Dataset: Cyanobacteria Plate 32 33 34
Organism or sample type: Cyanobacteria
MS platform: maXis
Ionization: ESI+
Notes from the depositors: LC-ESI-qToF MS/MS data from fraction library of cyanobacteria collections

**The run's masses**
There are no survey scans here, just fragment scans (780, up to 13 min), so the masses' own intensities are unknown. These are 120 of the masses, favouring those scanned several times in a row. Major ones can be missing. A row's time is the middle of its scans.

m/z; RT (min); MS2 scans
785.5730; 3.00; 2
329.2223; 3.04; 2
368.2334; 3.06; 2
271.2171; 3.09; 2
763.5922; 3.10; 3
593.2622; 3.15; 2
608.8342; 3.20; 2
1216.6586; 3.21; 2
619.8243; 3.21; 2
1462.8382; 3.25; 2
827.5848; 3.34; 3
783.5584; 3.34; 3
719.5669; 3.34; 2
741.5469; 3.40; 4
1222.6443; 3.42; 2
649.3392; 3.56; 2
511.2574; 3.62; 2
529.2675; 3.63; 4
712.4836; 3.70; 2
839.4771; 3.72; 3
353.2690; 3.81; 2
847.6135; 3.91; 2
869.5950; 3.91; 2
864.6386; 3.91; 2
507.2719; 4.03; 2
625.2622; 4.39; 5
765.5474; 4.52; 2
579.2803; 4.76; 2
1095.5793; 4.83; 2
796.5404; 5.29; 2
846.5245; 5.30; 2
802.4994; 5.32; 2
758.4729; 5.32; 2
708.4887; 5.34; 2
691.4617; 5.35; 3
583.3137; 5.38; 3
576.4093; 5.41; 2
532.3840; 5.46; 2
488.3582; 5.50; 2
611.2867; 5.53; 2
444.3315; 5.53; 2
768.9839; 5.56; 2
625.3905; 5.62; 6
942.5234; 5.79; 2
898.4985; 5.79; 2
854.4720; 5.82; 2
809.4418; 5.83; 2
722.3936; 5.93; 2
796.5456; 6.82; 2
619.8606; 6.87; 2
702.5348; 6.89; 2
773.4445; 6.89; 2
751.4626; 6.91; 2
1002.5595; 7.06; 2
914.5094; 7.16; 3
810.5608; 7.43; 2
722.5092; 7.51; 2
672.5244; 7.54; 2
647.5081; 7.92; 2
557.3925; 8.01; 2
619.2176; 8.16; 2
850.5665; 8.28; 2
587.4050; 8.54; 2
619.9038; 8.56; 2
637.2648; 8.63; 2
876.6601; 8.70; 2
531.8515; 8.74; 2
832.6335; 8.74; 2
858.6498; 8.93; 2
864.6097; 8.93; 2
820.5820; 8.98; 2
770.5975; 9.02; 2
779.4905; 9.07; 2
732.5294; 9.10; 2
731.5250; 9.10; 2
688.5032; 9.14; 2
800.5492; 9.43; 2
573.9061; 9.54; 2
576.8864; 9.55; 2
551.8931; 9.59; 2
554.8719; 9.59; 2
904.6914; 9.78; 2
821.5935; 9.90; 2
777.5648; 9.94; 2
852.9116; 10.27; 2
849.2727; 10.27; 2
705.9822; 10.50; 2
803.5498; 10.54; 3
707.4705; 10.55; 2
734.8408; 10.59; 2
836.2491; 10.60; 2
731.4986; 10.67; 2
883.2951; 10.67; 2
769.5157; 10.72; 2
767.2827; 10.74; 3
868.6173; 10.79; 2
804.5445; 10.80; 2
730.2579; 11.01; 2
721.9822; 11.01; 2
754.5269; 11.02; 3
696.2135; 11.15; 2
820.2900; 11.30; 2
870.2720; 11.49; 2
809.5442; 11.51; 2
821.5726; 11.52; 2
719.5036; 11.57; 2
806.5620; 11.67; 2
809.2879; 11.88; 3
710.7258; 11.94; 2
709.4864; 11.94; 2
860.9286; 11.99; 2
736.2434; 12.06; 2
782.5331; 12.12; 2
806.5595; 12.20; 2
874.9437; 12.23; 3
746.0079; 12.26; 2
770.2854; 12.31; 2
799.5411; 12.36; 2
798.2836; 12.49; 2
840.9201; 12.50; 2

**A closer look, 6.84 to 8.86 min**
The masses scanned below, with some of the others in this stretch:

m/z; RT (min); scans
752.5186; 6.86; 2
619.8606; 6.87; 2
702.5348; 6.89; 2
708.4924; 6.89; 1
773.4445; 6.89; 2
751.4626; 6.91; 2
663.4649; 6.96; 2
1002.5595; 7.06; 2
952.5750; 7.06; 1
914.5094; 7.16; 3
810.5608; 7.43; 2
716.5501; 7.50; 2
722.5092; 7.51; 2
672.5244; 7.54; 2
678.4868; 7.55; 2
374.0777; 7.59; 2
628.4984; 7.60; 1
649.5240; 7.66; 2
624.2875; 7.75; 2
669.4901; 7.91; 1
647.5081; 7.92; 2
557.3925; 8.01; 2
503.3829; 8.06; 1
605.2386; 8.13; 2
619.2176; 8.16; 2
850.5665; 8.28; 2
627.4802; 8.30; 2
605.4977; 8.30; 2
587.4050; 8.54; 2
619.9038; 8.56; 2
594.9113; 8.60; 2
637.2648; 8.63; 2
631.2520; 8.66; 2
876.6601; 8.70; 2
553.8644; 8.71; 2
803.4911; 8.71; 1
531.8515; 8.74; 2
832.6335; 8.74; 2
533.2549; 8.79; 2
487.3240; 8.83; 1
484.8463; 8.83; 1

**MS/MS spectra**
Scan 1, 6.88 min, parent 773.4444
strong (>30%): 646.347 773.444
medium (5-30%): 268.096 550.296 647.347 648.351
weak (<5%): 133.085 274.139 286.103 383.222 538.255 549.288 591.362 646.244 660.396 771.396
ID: Likely formula C42H62N4O8 ([M+Na]+, ion C42H62N4NaO8+). Likely class: Peptidomimetics.
Ranked candidates for C42H62N4O8 [M+Na]+: C#CCCCC1OC(=O)C(C(C)CC)N(C)C(=O)C2CCCN2C(=O)C(Cc2ccccc2)OC(=O)C(C(C)CC)N(C)C(=O)C(C(C)C)NC(=O)C1C (in silico) (22%); not listed (78%)
Peak assignments: 660.396: C37H55N3NaO6+ (loss of C5H7NO2); 773.444: C42H62N4NaO8+ precursor

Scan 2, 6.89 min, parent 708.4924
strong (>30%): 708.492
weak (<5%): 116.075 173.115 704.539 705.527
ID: Tentative composition C37H66N5O8+. Another ion of the same compound would help confirm this.

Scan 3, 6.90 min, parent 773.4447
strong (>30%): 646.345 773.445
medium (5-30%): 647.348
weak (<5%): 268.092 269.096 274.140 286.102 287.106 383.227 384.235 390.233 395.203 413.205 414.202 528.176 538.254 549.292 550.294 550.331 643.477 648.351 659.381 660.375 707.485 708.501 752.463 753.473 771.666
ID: Likely formula C42H62N4O8 ([M+Na]+, ion C42H62N4NaO8+).
Ranked candidates for C42H62N4O8 [M+Na]+: C#CCCCC1OC(=O)C(C(C)CC)N(C)C(=O)C2CCCN2C(=O)C(Cc2ccccc2)OC(=O)C(C(C)CC)N(C)C(=O)C(C(C)C)NC(=O)C1C (in silico) (22%); not listed (78%)

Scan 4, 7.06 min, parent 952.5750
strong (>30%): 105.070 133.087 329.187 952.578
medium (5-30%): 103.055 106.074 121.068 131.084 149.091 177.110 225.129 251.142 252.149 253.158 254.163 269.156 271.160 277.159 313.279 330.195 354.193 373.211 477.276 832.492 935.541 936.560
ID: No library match. No confident formula. Low-mass fragments fit 149.091 C5H13N2O3+, 133.087 C6H13O3+, 105.070 C8H9+, 103.055 C8H7+.

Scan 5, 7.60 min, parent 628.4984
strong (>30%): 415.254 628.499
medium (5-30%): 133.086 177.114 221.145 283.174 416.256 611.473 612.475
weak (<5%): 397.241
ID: Composition C32H70NO10+; not identified further.
Peak assignments: 133.086: C6H13O3+; 177.114: C11H15NO+•; 283.174: C12H27O7+; 415.254: C18H39O10+; 611.473: C32H67O10+ (loss of NH3); 628.499: C32H70NO10+ precursor

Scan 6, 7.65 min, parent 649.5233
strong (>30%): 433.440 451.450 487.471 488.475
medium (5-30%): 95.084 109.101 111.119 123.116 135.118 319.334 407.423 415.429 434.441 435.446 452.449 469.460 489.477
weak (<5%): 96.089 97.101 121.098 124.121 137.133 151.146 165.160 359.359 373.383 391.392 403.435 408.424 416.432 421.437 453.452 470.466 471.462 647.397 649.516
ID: Likely formula C36H72O9 ([M+H]+, ion C36H73O9+).
Ranked candidates for C36H72O9 [M+H]+: 1-(O-glucopyranosyl)-(1,3R,27S,29R)-triacontanetetrol, CC(O)CC(O)CCCCCCCCCCCCCCCCCCCCCCCC(O)CCOC1OC(CO)C(O)C(O)C1O (44%); not listed (56%)
Peak assignments: 109.101: C8H13+; 123.116: C9H15+; 137.133: C10H17+; 319.334: C23H43+; 407.423: C28H55O+; 451.450: C30H59O2+ (loss of C6H14O7); 469.460: C30H61O3+ (loss of C6H12O6); 487.471: C30H63O4+ (loss of C6H10O5)

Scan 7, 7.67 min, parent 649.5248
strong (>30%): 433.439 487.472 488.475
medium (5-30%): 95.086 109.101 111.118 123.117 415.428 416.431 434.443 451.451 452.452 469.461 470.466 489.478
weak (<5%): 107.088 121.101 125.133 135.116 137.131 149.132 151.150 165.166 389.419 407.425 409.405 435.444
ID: Likely formula C36H72O9 ([M+H]+, ion C36H73O9+).
Ranked candidates for C36H72O9 [M+H]+: 1-(O-glucopyranosyl)-(1,3R,27S,29R)-triacontanetetrol, CC(O)CC(O)CCCCCCCCCCCCCCCCCCCCCCCC(O)CCOC1OC(CO)C(O)C(O)C1O (44%); not listed (56%)
Peak assignments: 95.086: C7H11+; 109.101: C8H13+; 111.118: C8H15+; 121.101: C9H13+; 123.117: C9H15+; 135.116: C10H15+; 451.451: C30H59O2+ (loss of C6H14O7); 469.461: C30H61O3+ (loss of C6H12O6); 487.472: C30H63O4+ (loss of C6H10O5)

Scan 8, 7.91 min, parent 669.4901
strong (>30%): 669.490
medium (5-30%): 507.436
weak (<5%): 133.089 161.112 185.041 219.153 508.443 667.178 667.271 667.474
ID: Likely formula C36H70O9 ([M+Na]+, ion C36H70NaO9+). Another ion of the same compound would help confirm this.
Peak assignments: 185.041: C6H10NaO5+; 507.436: C30H60NaO4+ (loss of C6H10O5); 669.490: C36H70NaO9+ precursor

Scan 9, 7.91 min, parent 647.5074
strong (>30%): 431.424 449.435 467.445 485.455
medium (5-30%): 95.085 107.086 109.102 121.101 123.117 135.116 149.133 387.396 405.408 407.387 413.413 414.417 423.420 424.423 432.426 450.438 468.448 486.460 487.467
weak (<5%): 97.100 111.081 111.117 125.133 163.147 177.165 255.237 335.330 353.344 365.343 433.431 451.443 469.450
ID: Comes out with scan 8, and the two masses fit one molecule, C36H70O9, as [M+Na]+ there and [M+H]+ here. That would make the ion C36H71O9+.
Peak assignments: 95.085: C7H11+; 97.100: C7H13+; 107.086: C8H11+; 109.102: C8H13+; 121.101: C9H13+; 123.117: C9H15+; 125.133: C9H17+; 135.116: C10H15+; 149.133: C11H17+; 163.147: C12H19+; 365.343: C24H45O2+; 405.408: C28H53O+; 407.387: C27H51O2+; 423.420: C28H55O2+; 449.435: C30H57O2+ (loss of C6H14O7); 467.445: C30H59O3+ (loss of C6H12O6); 485.455: C30H61O4+ (loss of C6H10O5)

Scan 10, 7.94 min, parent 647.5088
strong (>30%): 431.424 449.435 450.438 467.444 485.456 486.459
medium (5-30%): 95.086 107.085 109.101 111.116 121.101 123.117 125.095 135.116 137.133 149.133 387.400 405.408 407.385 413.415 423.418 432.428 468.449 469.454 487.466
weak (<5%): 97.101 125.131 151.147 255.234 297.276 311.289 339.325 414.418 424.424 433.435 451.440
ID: Comes out with scan 8, and together they fit one molecule, C36H70O9, as [M+Na]+ there and [M+H]+ here. That would make the ion C36H71O9+.
Peak assignments: 95.086: C7H11+; 107.085: C8H11+; 109.101: C8H13+; 111.116: C8H15+; 121.101: C9H13+; 123.117: C9H15+; 135.116: C10H15+; 137.133: C10H17+; 149.133: C11H17+; 151.147: C11H19+; 339.325: C22H43O2+; 405.408: C28H53O+; 423.418: C28H55O2+; 449.435: C30H57O2+ (loss of C6H14O7); 467.444: C30H59O3+ (loss of C6H12O6); 485.456: C30H61O4+ (loss of C6H10O5)

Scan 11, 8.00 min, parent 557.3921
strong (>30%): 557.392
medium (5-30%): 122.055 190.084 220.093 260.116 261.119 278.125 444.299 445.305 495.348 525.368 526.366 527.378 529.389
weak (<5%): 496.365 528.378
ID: Likely formula C31H54N2O5 ([M+Na]+, ion C31H54N2NaO5+).
Ranked candidates for C31H54N2O5 [M+Na]+: CCCCCCCCCC(C)=CC(CC=CCCC(=O)N(C)C(COC)C(=O)N1CCCC1C(C)=O)OC (33%); not listed (67%)
Peak assignments: 190.084: C9H13NNaO2+; 220.093: C10H15NNaO3+; 261.119: C12H18N2NaO3+; 525.368: C30H50N2NaO4+ (loss of CH4O); 557.392: C31H54N2NaO5+ precursor

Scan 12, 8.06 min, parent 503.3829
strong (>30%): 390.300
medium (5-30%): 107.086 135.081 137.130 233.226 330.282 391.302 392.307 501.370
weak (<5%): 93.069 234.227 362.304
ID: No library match. Formula candidates: C30H51N2O4+, score 0.25. Low-mass fragments fit 135.081 C9H11O+, 107.086 C8H11+.

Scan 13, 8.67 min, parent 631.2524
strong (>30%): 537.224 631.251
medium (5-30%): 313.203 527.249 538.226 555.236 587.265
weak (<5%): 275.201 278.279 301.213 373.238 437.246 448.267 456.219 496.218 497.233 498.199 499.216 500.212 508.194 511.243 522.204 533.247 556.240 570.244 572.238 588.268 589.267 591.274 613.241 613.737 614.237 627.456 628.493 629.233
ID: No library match. Formula candidates: C28H43N2O12S+, score 0.25. Losses from the precursor: H2O to 613.241.

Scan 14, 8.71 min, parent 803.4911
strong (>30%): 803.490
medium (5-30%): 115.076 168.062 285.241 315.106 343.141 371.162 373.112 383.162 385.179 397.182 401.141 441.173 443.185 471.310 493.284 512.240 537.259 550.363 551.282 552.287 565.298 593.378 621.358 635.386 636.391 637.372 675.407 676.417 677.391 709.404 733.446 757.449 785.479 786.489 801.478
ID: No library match. No confident formula. Losses from the precursor: H2O to 785.479, C2H6O to 757.449. Low-mass fragments fit 115.076 C6H11O2+.

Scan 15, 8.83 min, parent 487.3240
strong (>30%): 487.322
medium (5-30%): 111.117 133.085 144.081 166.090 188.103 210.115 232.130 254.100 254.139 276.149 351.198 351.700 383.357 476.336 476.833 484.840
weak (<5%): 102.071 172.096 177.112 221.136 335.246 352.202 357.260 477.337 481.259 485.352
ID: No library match. No confident formula. Low-mass fragments fit 144.081 C10H10N+, 111.117 C8H15+.

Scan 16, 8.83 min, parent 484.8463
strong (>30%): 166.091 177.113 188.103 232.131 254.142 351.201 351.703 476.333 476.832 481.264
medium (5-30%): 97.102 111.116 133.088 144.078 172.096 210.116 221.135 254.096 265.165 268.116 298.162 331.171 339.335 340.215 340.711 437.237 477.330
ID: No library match. No confident formula. Low-mass fragments fit 111.116 C8H15+, 97.102 C7H13+.

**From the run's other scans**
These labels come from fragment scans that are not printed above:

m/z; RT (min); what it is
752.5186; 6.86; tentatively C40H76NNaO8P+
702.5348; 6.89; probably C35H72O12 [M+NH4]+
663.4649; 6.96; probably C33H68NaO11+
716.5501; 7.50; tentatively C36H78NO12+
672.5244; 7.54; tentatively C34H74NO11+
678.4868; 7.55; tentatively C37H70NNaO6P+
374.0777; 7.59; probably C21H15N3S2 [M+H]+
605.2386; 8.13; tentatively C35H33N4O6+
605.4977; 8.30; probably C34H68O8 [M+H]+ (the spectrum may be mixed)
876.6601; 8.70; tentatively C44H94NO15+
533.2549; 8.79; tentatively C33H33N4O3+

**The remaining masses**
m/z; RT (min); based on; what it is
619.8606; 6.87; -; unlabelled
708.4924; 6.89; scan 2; tentatively C37H66N5O8+
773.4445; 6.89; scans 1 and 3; probably C42H62N4O8 [M+Na]+
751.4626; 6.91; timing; probably [M+H]+ of the molecule that gives 773.4445 (C42H62N4O8)
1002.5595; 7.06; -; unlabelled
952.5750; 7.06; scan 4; unlabelled
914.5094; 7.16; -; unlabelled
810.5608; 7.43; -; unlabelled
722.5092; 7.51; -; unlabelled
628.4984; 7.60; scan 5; C32H70NO10+
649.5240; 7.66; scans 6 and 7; probably C36H72O9 [M+H]+
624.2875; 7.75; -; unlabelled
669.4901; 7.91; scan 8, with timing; probably [M+Na]+ of the molecule that gives 647.5081 (C36H70O9)
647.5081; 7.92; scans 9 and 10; probably C36H70O9 [M+H]+
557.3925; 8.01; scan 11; probably C31H54N2O5 [M+Na]+
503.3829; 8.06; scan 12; unlabelled
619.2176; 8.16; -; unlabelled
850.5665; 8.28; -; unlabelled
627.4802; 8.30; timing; probably [M+Na]+ of the molecule that gives 605.4977 (C34H68O8)
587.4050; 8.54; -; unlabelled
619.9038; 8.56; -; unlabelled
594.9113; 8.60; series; likely a PEG-type polymer or detergent, in a series with steps of C2H4O
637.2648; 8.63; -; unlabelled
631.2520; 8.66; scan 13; unlabelled
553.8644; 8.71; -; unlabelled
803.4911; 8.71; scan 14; unlabelled
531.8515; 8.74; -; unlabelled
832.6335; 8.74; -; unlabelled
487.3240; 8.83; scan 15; unlabelled
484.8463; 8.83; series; likely a PEG-type polymer or detergent, in a series with steps of C2H4O

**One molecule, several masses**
- At 6.89 min, 2 masses probably come from one molecule, C42H62N4O8: 773.4445 [M+Na]+ and 751.4626 [M+H]+.
- At 7.92 min, 2 masses probably come from one molecule, C36H70O9: 647.5081 [M+H]+ and 669.4901 [M+Na]+.
- At 8.30 min, 2 masses probably come from one molecule, C34H68O8: 605.4977 [M+H]+ and 627.4802 [M+Na]+.